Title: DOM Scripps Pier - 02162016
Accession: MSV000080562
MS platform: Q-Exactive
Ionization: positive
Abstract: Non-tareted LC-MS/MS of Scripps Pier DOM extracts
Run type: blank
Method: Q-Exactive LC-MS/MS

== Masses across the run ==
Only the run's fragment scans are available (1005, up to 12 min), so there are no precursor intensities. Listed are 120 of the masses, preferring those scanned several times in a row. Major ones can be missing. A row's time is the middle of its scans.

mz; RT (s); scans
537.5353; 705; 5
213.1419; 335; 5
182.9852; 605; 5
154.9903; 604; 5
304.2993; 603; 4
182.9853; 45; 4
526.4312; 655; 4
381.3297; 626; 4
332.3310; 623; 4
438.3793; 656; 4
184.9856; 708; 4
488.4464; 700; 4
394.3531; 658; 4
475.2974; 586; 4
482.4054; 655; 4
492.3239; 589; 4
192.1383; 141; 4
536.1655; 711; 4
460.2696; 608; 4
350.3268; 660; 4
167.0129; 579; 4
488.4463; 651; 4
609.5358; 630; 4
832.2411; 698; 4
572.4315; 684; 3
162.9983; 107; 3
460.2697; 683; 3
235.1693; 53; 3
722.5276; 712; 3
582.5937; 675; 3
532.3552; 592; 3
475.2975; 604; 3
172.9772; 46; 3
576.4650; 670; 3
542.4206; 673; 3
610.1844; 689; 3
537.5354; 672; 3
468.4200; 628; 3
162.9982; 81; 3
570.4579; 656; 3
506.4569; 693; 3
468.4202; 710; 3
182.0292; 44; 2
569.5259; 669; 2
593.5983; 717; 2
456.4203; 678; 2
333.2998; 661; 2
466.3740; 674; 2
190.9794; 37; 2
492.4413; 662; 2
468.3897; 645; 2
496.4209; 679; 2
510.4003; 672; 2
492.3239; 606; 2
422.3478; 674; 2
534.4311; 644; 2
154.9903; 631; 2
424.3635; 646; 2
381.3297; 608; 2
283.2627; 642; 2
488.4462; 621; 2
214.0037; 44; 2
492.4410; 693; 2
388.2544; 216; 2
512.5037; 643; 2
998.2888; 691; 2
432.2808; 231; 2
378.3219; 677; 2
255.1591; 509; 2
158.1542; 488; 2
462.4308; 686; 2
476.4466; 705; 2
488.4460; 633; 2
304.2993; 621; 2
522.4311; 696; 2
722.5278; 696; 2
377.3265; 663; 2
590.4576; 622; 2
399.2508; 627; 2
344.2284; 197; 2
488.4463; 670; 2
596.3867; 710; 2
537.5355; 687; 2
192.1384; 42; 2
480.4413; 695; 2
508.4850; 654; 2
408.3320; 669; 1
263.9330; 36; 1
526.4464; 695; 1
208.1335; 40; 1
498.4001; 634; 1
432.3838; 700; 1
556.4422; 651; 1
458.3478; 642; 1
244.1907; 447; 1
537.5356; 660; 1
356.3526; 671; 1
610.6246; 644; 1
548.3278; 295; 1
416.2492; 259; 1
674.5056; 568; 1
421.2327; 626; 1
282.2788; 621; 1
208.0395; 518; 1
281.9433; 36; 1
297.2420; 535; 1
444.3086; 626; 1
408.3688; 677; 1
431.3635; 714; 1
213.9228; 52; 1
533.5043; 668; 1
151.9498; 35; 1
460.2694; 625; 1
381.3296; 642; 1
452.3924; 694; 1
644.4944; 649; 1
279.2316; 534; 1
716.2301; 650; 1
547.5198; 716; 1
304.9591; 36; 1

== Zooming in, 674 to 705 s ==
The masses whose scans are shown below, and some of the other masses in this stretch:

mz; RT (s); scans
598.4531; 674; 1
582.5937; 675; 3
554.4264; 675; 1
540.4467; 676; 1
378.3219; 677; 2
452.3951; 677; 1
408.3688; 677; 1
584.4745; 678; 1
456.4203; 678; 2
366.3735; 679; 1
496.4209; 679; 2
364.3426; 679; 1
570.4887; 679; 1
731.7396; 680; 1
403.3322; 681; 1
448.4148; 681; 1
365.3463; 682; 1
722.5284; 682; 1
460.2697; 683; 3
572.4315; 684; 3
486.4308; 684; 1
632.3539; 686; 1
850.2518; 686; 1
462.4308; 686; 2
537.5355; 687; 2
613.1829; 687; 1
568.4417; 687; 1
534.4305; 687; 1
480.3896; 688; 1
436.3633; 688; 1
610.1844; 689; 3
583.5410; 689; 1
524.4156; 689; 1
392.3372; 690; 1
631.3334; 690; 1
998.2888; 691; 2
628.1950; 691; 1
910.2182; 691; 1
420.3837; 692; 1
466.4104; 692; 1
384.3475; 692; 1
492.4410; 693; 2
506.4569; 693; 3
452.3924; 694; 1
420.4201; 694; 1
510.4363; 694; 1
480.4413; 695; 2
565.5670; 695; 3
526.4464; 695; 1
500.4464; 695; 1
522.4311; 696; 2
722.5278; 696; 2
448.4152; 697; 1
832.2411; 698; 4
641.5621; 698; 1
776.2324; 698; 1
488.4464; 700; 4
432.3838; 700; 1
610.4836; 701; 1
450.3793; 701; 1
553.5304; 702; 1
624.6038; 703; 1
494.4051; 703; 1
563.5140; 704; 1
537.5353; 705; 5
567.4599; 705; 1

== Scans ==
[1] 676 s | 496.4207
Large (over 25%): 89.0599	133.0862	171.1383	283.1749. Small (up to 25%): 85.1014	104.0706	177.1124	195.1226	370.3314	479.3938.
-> Likely formula C26H54O7 ([M+NH4]+, ion C26H58NO7+).
Assigned peaks: 479.3938: C26H55O7+ (loss of NH3); 283.1749: C12H27O7+; 195.1226: C8H19O5+; 171.1383: C10H19O2+; 85.1014: C6H13+

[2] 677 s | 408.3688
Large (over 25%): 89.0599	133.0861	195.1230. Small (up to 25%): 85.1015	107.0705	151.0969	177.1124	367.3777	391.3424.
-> [M+NH4]+ of C22H46O5; a weak lead is 2-[2-[2-(2-tetradecoxyethoxy)ethoxy]ethoxy]ethanol, CCCCCCCCCCCCCCOCCOCCOCCOCCO or something close to it. Class: Organooxygen compounds.
Assigned peaks: 391.3424: C22H47O5+ (loss of NH3); 195.1230: C8H19O5+; 151.0969: C6H15O4+; 107.0705: C4H11O3+; 85.1015: C6H13+

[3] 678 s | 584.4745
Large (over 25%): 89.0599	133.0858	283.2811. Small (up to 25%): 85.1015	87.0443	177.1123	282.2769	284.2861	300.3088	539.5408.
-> [M+NH4]+ of C30H62O9; a weak lead is CCCCCCCCCCCCCCOCCOCCOCCOCCOCCOCCOCCOCCO or something close to it.
Assigned peaks: 177.1123: C8H17O4+; 133.0858: C6H13O3+; 89.0599: C4H9O2+; 87.0443: C4H7O2+; 85.1015: C6H13+

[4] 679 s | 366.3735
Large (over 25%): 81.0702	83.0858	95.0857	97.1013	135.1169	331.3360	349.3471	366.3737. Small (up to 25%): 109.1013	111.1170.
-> Composition C24H48NO+; not identified further.
Assigned peaks: 366.3737: C24H48NO+ (precursor); 349.3471: C24H45O+ (loss of NH3); 331.3360: C24H43+ (loss of H2O + NH3); 135.1169: C10H15+; 111.1170: C8H15+; 109.1013: C8H13+; 97.1013: C7H13+; 95.0857: C7H11+; 83.0858: C6H11+; 81.0702: C6H9+

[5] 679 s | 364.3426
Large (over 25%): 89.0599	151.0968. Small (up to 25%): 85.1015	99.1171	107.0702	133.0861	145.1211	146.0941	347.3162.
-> [M+NH4]+ of C20H42O4; a weak lead is 2-[2-(2-tetradecoxyethoxy)ethoxy]ethanol, CCCCCCCCCCCCCCOCCOCCOCCO or something close to it. Class: Organooxygen compounds.
Assigned peaks: 151.0968: C6H15O4+; 107.0702: C4H11O3+; 85.1015: C6H13+

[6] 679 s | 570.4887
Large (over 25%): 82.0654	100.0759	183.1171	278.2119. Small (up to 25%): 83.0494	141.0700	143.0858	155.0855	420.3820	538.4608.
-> Candidate ion formulas, none certain: C37H64NO3+ 0.70. If C37H64NO3+: peaks explained: 538.4608 C36H60NO2+, 420.3820 C27H50NO2+, 278.2119 C17H28NO2+, 183.1171 C14H15+, 155.0855 C12H11+, 143.0858 C11H11+, 141.0700 C11H9+, 100.0759 C5H10NO+, 83.0494 C5H7O+, 82.0654 C5H8N+. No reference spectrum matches.

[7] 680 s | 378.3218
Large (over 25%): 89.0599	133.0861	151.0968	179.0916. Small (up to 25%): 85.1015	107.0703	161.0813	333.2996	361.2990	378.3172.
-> Likely formula C20H40O5 ([M+NH4]+, ion C20H44NO5+).
Assigned peaks: 333.2996: C19H41O4+ (loss of CH3NO); 179.0916: C7H15O5+; 161.0813: C7H13O4+; 151.0968: C6H15O4+; 107.0703: C4H11O3+; 85.1015: C6H13+
Possible structures for C20H40O5 [M+NH4]+ (probability): CCCCCCCCCCCCCOCCOCCOCCOC=O (in silico), p=18%; other, p=82%

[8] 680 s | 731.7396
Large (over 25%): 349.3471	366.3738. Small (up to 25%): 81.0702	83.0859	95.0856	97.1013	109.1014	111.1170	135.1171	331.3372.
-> Tentatively the lipid FA 24:1 amide (C24H47NO, [2M+H]+). Another ion of the same compound would help confirm this.
Assigned peaks: 366.3738: C24H48NO+; 349.3471: C24H45O+; 331.3372: C24H43+; 135.1171: C10H15+; 111.1170: C8H15+; 109.1014: C8H13+; 97.1013: C7H13+; 95.0856: C7H11+; 83.0859: C6H11+; 81.0702: C6H9+

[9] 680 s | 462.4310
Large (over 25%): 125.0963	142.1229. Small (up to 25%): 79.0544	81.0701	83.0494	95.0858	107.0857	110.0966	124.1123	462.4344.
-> Composition C30H56NO2+; not identified further.
Assigned peaks: 462.4344: C30H56NO2+ (precursor); 142.1229: C8H16NO+; 125.0963: C8H13O+; 124.1123: C8H14N+; 110.0966: C7H12N+; 107.0857: C8H11+; 95.0858: C7H11+; 83.0494: C5H7O+; 81.0701: C6H9+; 79.0544: C6H7+

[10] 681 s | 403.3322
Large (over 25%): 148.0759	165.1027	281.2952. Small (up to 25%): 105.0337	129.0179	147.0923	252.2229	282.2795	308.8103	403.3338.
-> Likely formula C25H42N2O2 ([M+H]+, ion C25H43N2O2+). Class: Benzene and substituted derivatives.
Assigned peaks: 403.3338: C25H43N2O2+ (precursor); 282.2795: C18H36NO+; 281.2952: C18H37N2+; 165.1027: C9H13N2O+; 148.0759: C9H10NO+; 147.0923: C9H11N2+; 105.0337: C7H5O+

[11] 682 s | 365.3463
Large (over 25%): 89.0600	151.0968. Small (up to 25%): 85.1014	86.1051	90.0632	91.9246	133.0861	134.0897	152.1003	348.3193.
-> Likely formula C20H42O4 ([M+NH4]+, ion C20H46NO4+). Class: Organooxygen compounds. What was isolated is the M+1 isotope of that ion.

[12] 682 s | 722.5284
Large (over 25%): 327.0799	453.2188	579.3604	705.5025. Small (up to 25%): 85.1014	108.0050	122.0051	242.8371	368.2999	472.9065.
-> Tentative composition C45H73NO4P+.
Assigned peaks: 705.5025: C45H70O4P+ (loss of NH3); 579.3604: C36H52O4P+; 453.2188: C27H34O4P+; 85.1014: C6H13+
Possible structures for C45H69O4P [M+NH4]+ (probability): tris(4-nonylphenyl) phosphate, CCCCCCCCCc1ccc(OP(=O)(Oc2ccc(CCCCCCCCC)cc2)Oc2ccc(CCCCCCCCC)cc2)cc1, p=20%; tris(2-nonylphenyl) phosphate, CCCCCCCCCc1ccccc1OP(=O)(Oc1ccccc1CCCCCCCCC)Oc1ccccc1CCCCCCCCC, p=5%; (3-nonylphenyl) bis(4-nonylphenyl) phosphate, CCCCCCCCCc1ccc(OP(=O)(Oc2ccc(CCCCCCCCC)cc2)Oc2cccc(CCCCCCCCC)c2)cc1, p=3%; CC(C)CCCCCCc1ccc(OP(=O)(Oc2ccc(CCCCCCC(C)C)cc2)Oc2ccc(CCCCCCC(C)C)cc2)cc1 (in silico), p=3%; other, p=69%

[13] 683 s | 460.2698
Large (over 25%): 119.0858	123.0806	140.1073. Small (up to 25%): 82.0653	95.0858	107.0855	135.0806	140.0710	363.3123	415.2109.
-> Small ions: 119.0858 C9H11+, 82.0653 C5H8N+. Candidate ion formulas, none certain: C26H38NO6+ 0.44. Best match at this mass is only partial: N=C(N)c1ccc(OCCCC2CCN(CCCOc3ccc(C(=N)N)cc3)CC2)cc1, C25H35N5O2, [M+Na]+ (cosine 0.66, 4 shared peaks).

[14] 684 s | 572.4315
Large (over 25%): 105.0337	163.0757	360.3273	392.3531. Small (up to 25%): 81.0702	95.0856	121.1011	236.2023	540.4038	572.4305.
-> Likely formula C35H57NO5 ([M+H]+, ion C35H58NO5+).
Assigned peaks: 572.4305: C35H58NO5+ (precursor); 540.4038: C34H54NO4+ (loss of CH4O); 392.3531: C25H46NO2+; 360.3273: C24H42NO+; 236.2023: C15H26NO+; 163.0757: C10H11O2+; 121.1011: C9H13+; 105.0337: C7H5O+; 95.0856: C7H11+; 81.0702: C6H9+

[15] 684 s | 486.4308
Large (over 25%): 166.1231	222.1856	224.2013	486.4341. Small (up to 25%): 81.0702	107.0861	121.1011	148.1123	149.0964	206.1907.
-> Candidate ion formulas, none certain: C32H56NO2+ 0.88. Top candidate: [M+H]+ of C32H55NO2. If C32H56NO2+: fragments: 224.2013 C14H26NO+, 222.1856 C14H24NO+, 206.1907 C14H24N+, 166.1231 C10H16NO+, 149.0964 C10H13O+, 148.1123 C10H14N+, 121.1011 C9H13+, 107.0861 C8H11+, 81.0702 C6H9+. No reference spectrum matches.

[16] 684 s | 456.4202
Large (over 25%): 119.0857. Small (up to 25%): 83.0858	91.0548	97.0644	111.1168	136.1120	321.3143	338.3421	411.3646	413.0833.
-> Composition C31H54NO+; not identified further.
Assigned peaks: 338.3421: C22H44NO+; 119.0857: C9H11+; 91.0548: C7H7+; 83.0858: C6H11+

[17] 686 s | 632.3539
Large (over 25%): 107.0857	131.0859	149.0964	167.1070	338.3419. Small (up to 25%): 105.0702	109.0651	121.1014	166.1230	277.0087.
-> Small ions: 131.0859 C10H11+, 121.1014 C9H13+, 107.0857 C8H11+, 105.0702 C8H9+. Formula: undetermined. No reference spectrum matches.

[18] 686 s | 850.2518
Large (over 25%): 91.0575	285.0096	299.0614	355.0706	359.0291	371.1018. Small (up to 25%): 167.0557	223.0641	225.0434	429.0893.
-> Reads as siloxane background ion.

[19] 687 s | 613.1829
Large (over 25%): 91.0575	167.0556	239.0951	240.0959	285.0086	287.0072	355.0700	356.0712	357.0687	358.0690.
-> Formula: undetermined. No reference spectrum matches.

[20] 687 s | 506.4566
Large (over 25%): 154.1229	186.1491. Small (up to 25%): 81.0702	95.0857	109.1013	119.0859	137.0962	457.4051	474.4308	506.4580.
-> Likely formula C32H59NO3 ([M+H]+, ion C32H60NO3+).
Assigned peaks: 506.4580: C32H60NO3+ (precursor); 474.4308: C31H56NO2+ (loss of CH4O); 186.1491: C10H20NO2+; 154.1229: C9H16NO+; 137.0962: C9H13O+; 109.1013: C8H13+; 95.0857: C7H11+
Possible structures for C32H59NO3 [M+H]+ (probability): CCCCCCCCC=CCCCCCCCCCCCC(=O)NCC1(CC(=O)OC)CCCCC1 (in silico), p=20%; other, p=80%

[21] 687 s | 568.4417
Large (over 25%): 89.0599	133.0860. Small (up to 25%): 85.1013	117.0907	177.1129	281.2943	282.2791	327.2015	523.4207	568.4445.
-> Composition C29H62NO9+; not identified further.
Assigned peaks: 568.4445: C29H62NO9+ (precursor); 523.4207: C28H59O8+ (loss of CH3NO); 327.2015: C14H31O8+; 282.2791: C18H36NO+; 177.1129: C8H17O4+; 133.0860: C6H13O3+; 117.0907: C6H13O2+; 89.0599: C4H9O2+; 85.1013: C6H13+

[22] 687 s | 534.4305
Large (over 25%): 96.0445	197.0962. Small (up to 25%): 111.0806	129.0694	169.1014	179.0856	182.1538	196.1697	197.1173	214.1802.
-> Candidate ion formulas, none certain: C36H56NO2+ 0.84. If C36H56NO2+: fragments: 214.1802 C12H24NO2+, 197.0962 C14H13O+, 196.1697 C12H22NO+, 182.1538 C11H20NO+, 179.0856 C14H11+, 169.1014 C13H13+, 129.0694 C10H9+, 96.0445 C5H6NO+. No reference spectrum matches.

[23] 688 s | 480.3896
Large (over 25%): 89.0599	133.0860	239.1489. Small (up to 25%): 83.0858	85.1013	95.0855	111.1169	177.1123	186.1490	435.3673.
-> Tentative composition C25H54NO7+.
Assigned peaks: 435.3673: C24H51O6+ (loss of CH3NO); 239.1489: C10H23O6+; 186.1490: C10H20NO2+; 111.1169: C8H15+; 95.0855: C7H11+; 85.1013: C6H13+; 83.0858: C6H11+

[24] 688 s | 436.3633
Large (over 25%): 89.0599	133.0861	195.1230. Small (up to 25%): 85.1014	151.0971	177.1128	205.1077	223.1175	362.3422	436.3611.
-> Likely formula C23H46O6 ([M+NH4]+, ion C23H50NO6+).
Assigned peaks: 436.3611: C23H50NO6+ (precursor); 223.1175: C9H19O6+; 205.1077: C9H17O5+; 195.1230: C8H19O5+; 85.1014: C6H13+
Possible structures for C23H46O6 [M+NH4]+ (probability): CCCCCCCCCCCCCCOCCOCCOCCOCCOC=O (in silico), p=14%; other, p=86%

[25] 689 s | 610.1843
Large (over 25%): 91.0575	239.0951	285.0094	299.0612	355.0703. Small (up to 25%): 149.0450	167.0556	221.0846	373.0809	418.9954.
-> Reads as siloxane background ion.

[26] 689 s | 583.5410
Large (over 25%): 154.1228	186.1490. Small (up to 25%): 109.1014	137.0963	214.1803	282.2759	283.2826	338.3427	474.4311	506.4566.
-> Candidate ion formulas, none certain: C35H71N2O4+ 0.79. If C35H71N2O4+: peaks explained: 506.4566 C32H60NO3+, 186.1490 C10H20NO2+, 154.1228 C9H16NO+, 137.0963 C9H13O+, 109.1014 C8H13+. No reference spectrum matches.

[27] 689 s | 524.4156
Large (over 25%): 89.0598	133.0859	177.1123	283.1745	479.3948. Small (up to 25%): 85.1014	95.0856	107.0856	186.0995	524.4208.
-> Likely formula C27H54O8 ([M+NH4]+, ion C27H58NO8+).
Assigned peaks: 524.4208: C27H58NO8+ (precursor); 479.3948: C26H55O7+ (loss of CH3NO); 283.1745: C12H27O7+; 107.0856: C8H11+; 95.0856: C7H11+; 85.1014: C6H13+

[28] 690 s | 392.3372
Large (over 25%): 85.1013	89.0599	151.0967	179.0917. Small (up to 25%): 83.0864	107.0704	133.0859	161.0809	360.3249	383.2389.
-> Tentative composition C21H46NO5+.
Assigned peaks: 179.0917: C7H15O5+; 161.0809: C7H13O4+; 151.0967: C6H15O4+; 85.1013: C6H13+
Possible structures for C21H42O5 [M+NH4]+ (probability): CCCCCCCCCCCCCCOCCOCCOCCOC=O (in silico), p=16%; other, p=84%

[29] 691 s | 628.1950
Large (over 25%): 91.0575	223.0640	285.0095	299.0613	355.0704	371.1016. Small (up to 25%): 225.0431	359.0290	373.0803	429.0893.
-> Reads as siloxane background ion.

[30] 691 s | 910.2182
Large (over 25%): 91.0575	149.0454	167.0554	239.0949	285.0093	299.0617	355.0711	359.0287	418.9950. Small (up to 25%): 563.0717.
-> Reads as siloxane background ion.

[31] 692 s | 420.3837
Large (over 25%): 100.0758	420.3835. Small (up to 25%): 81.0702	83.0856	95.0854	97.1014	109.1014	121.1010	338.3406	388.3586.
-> Tentative composition C27H50NO2+.
Assigned peaks: 420.3835: C27H50NO2+ (precursor); 388.3586: C26H46NO+ (loss of CH4O); 100.0758: C5H10NO+; 83.0856: C6H11+; 81.0702: C6H9+

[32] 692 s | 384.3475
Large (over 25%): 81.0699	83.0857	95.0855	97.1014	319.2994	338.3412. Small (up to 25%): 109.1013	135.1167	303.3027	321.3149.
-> Likely formula C23H45NO3 ([M+H]+, ion C23H46NO3+).
Assigned peaks: 338.3412: C22H44NO+ (loss of CH2O2); 321.3149: C22H41O+ (loss of CH5NO2); 319.2994: C22H39O+; 135.1167: C10H15+; 109.1013: C8H13+; 97.1014: C7H13+; 95.0855: C7H11+; 83.0857: C6H11+; 81.0699: C6H9+

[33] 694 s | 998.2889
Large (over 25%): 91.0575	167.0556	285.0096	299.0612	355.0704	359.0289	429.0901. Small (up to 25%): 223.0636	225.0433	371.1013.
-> Reads as siloxane background ion.

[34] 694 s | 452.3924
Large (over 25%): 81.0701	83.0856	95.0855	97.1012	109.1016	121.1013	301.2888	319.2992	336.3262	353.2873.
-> Tentative composition C24H54NO6+. This scan alone may not settle the call.
Assigned peaks: 336.3262: C22H42NO+; 319.2992: C22H39O+; 121.1013: C9H13+; 109.1016: C8H13+; 97.1012: C7H13+; 95.0855: C7H11+; 83.0856: C6H11+; 81.0701: C6H9+

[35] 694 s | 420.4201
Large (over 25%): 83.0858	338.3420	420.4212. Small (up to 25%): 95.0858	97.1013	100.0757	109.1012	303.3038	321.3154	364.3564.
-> Tentative composition C28H54NO+.
Assigned peaks: 420.4212: C28H54NO+ (precursor); 364.3564: C24H46NO+ (loss of C4H8); 338.3420: C22H44NO+ (loss of C6H10); 321.3154: C22H41O+ (loss of C6H13N); 303.3038: C22H39+; 109.1012: C8H13+; 100.0757: C5H10NO+; 97.1013: C7H13+; 95.0858: C7H11+; 83.0858: C6H11+

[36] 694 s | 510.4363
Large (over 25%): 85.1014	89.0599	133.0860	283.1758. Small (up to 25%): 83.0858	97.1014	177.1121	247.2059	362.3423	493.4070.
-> Likely formula C27H56O7 ([M+NH4]+, ion C27H60NO7+).
Assigned peaks: 362.3423: C24H44NO+; 283.1758: C12H27O7+; 247.2059: C17H27O+; 97.1014: C7H13+; 85.1014: C6H13+; 83.0858: C6H11+
Possible structures for C27H56O7 [M+NH4]+ (probability): CCCCCCCCCCCCCCCOCCOCCOCCOCCOCCOCCO, p=50%; other, p=50%

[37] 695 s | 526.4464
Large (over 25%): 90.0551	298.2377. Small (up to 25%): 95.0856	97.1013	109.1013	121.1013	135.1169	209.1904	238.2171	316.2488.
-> Likely formula C31H59NO5 ([M+H]+, ion C31H60NO5+). Class: Carboxylic acids and derivatives.
Assigned peaks: 316.2488: C17H34NO4+; 298.2377: C17H32NO3+; 238.2171: C15H28NO+; 209.1904: C14H25O+; 135.1169: C10H15+; 121.1013: C9H13+; 109.1013: C8H13+; 97.1013: C7H13+; 95.0856: C7H11+; 90.0551: C3H8NO2+

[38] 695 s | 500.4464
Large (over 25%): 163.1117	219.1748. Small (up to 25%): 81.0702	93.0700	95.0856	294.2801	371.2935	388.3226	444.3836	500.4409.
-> Tentative composition C33H58NO2+.
Assigned peaks: 294.2801: C19H36NO+; 219.1748: C15H23O+; 163.1117: C11H15O+

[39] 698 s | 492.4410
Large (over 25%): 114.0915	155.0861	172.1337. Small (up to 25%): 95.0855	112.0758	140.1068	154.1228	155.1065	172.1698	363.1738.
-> Candidate ion formulas, none certain: C31H58NO3+ 0.70. If C31H58NO3+: fragments: 172.1698 C10H22NO+, 172.1337 C9H18NO2+, 155.1065 C9H15O2+, 155.0861 C12H11+, 154.1228 C9H16NO+, 140.1068 C8H14NO+, 114.0915 C6H12NO+, 112.0758 C6H10NO+, 95.0855 C7H11+. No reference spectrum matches.

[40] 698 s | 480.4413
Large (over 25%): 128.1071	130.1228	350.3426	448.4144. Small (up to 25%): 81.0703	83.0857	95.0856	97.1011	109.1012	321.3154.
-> Tentative composition C30H58NO3+.
Assigned peaks: 448.4144: C29H54NO2+ (loss of CH4O); 350.3426: C23H44NO+; 321.3154: C22H41O+; 130.1228: C7H16NO+; 128.1071: C7H14NO+; 109.1012: C8H13+; 97.1011: C7H13+; 95.0856: C7H11+; 83.0857: C6H11+; 81.0703: C6H9+

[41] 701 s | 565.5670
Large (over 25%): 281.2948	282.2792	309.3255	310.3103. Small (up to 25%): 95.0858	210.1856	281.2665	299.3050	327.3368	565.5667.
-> [M+H]+ of C36H72N2O2; probably N-[2-(hexadecanoylamino)ethyl]octadecanamide, CCCCCCCCCCCCCCCCCC(=O)NCCNC(=O)CCCCCCCCCCCCCCC or a near isomer. Class: Fatty Acyls.
Assigned peaks: 565.5667: C36H73N2O2+ (precursor); 327.3368: C20H43N2O+; 310.3103: C20H40NO+; 309.3255: C20H41N2+; 299.3050: C18H39N2O+; 282.2792: C18H36NO+; 281.2948: C18H37N2+

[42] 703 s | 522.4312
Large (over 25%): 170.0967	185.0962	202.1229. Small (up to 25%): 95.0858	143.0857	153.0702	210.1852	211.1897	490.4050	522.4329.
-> Candidate ion formulas, none certain: C35H56NO2+ 0.76. If C35H56NO2+: assigned ions: 490.4050 C34H52NO+, 210.1852 C13H24NO+, 202.1229 C13H16NO+, 185.0962 C13H13O+, 170.0967 C12H12N+, 153.0702 C12H9+, 143.0857 C11H11+. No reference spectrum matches.

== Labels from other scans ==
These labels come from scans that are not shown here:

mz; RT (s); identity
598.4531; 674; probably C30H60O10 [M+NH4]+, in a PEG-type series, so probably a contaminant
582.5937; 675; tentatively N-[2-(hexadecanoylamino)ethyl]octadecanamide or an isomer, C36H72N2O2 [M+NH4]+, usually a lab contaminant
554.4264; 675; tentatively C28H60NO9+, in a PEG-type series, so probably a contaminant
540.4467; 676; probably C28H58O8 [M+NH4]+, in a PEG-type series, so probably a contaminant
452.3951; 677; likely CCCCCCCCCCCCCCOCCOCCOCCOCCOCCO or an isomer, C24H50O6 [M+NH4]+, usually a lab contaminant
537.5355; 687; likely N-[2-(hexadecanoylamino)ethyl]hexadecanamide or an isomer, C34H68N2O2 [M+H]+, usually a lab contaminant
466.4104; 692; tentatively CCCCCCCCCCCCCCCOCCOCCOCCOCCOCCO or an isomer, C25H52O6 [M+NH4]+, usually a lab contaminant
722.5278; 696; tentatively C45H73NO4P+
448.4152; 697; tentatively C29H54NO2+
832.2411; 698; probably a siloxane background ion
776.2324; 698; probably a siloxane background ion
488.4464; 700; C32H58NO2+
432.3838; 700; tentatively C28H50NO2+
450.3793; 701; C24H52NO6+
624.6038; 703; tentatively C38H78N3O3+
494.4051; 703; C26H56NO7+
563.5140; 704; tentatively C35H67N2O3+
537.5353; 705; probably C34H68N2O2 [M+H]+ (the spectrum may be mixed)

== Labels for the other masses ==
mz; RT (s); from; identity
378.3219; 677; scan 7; probably C20H40O5 [M+NH4]+, in a PEG-type series, so probably a contaminant
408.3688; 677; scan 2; tentatively 2-[2-[2-(2-tetradecoxyethoxy)ethoxy]ethoxy]ethanol or an isomer, C22H46O5 [M+NH4]+, usually a lab contaminant
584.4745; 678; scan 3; tentatively CCCCCCCCCCCCCCOCCOCCOCCOCCOCCOCCOCCOCCO or an isomer, C30H62O9 [M+NH4]+, usually a lab contaminant
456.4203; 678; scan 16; C31H54NO+
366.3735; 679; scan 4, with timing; probably [M+H]+ of the molecule that gives 731.7396 (tentatively FA 24:1 amide), usually a lab contaminant
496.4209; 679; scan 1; probably C26H54O7 [M+NH4]+, in a PEG-type series, so probably a contaminant
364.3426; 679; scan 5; tentatively 2-[2-(2-tetradecoxyethoxy)ethoxy]ethanol or an isomer, C20H42O4 [M+NH4]+, usually a lab contaminant
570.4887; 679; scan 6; unlabelled
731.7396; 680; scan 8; tentatively FA 24:1 amide, C24H47NO [2M+H]+, usually a lab contaminant
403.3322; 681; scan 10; probably C25H42N2O2 [M+H]+
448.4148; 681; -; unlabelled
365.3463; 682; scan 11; perhaps an isotope peak of C20H46NO4+
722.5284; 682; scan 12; tentatively C45H73NO4P+
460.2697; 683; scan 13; unlabelled
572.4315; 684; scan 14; probably C35H57NO5 [M+H]+
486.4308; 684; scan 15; unlabelled
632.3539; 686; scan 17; unlabelled
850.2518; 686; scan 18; probably a siloxane background ion
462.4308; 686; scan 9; C30H56NO2+
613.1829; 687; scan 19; unlabelled
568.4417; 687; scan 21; C29H62NO9+, in a PEG-type series, so probably a contaminant
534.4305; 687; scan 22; unlabelled
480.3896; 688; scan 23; tentatively C25H54NO7+, in a PEG-type series, so probably a contaminant
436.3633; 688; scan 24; probably C23H46O6 [M+NH4]+, in a PEG-type series, so probably a contaminant
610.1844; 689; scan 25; probably a siloxane background ion
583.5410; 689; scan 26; unlabelled
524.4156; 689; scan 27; probably C27H54O8 [M+NH4]+, in a PEG-type series, so probably a contaminant
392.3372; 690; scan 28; tentatively C21H46NO5+, in a PEG-type series, so probably a contaminant
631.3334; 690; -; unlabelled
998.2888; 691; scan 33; probably a siloxane background ion
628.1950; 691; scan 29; probably a siloxane background ion
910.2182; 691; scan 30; probably a siloxane background ion
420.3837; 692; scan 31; tentatively C27H50NO2+
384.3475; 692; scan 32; probably C23H45NO3 [M+H]+
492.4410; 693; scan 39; unlabelled
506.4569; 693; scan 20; probably C32H59NO3 [M+H]+
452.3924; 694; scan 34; tentatively C24H54NO6+, in a PEG-type series, so probably a contaminant
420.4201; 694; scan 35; tentatively C28H54NO+
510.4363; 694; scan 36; probably C27H56O7 [M+NH4]+
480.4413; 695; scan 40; tentatively C30H58NO3+
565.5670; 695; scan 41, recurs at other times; likely N-[2-(hexadecanoylamino)ethyl]octadecanamide or an isomer, C36H72N2O2 [M+H]+, usually a lab contaminant (perhaps background, or a peak's tail)
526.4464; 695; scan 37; probably C31H59NO5 [M+H]+
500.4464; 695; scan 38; tentatively C33H58NO2+
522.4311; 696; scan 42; unlabelled
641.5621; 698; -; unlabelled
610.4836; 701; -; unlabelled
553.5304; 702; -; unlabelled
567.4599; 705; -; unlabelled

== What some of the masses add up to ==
- At 680 s, 2 masses probably come from one molecule, tentatively FA 24:1 amide (C24H47NO), usually a lab contaminant: 731.7396 [2M+H]+ and 366.3735 [M+H]+.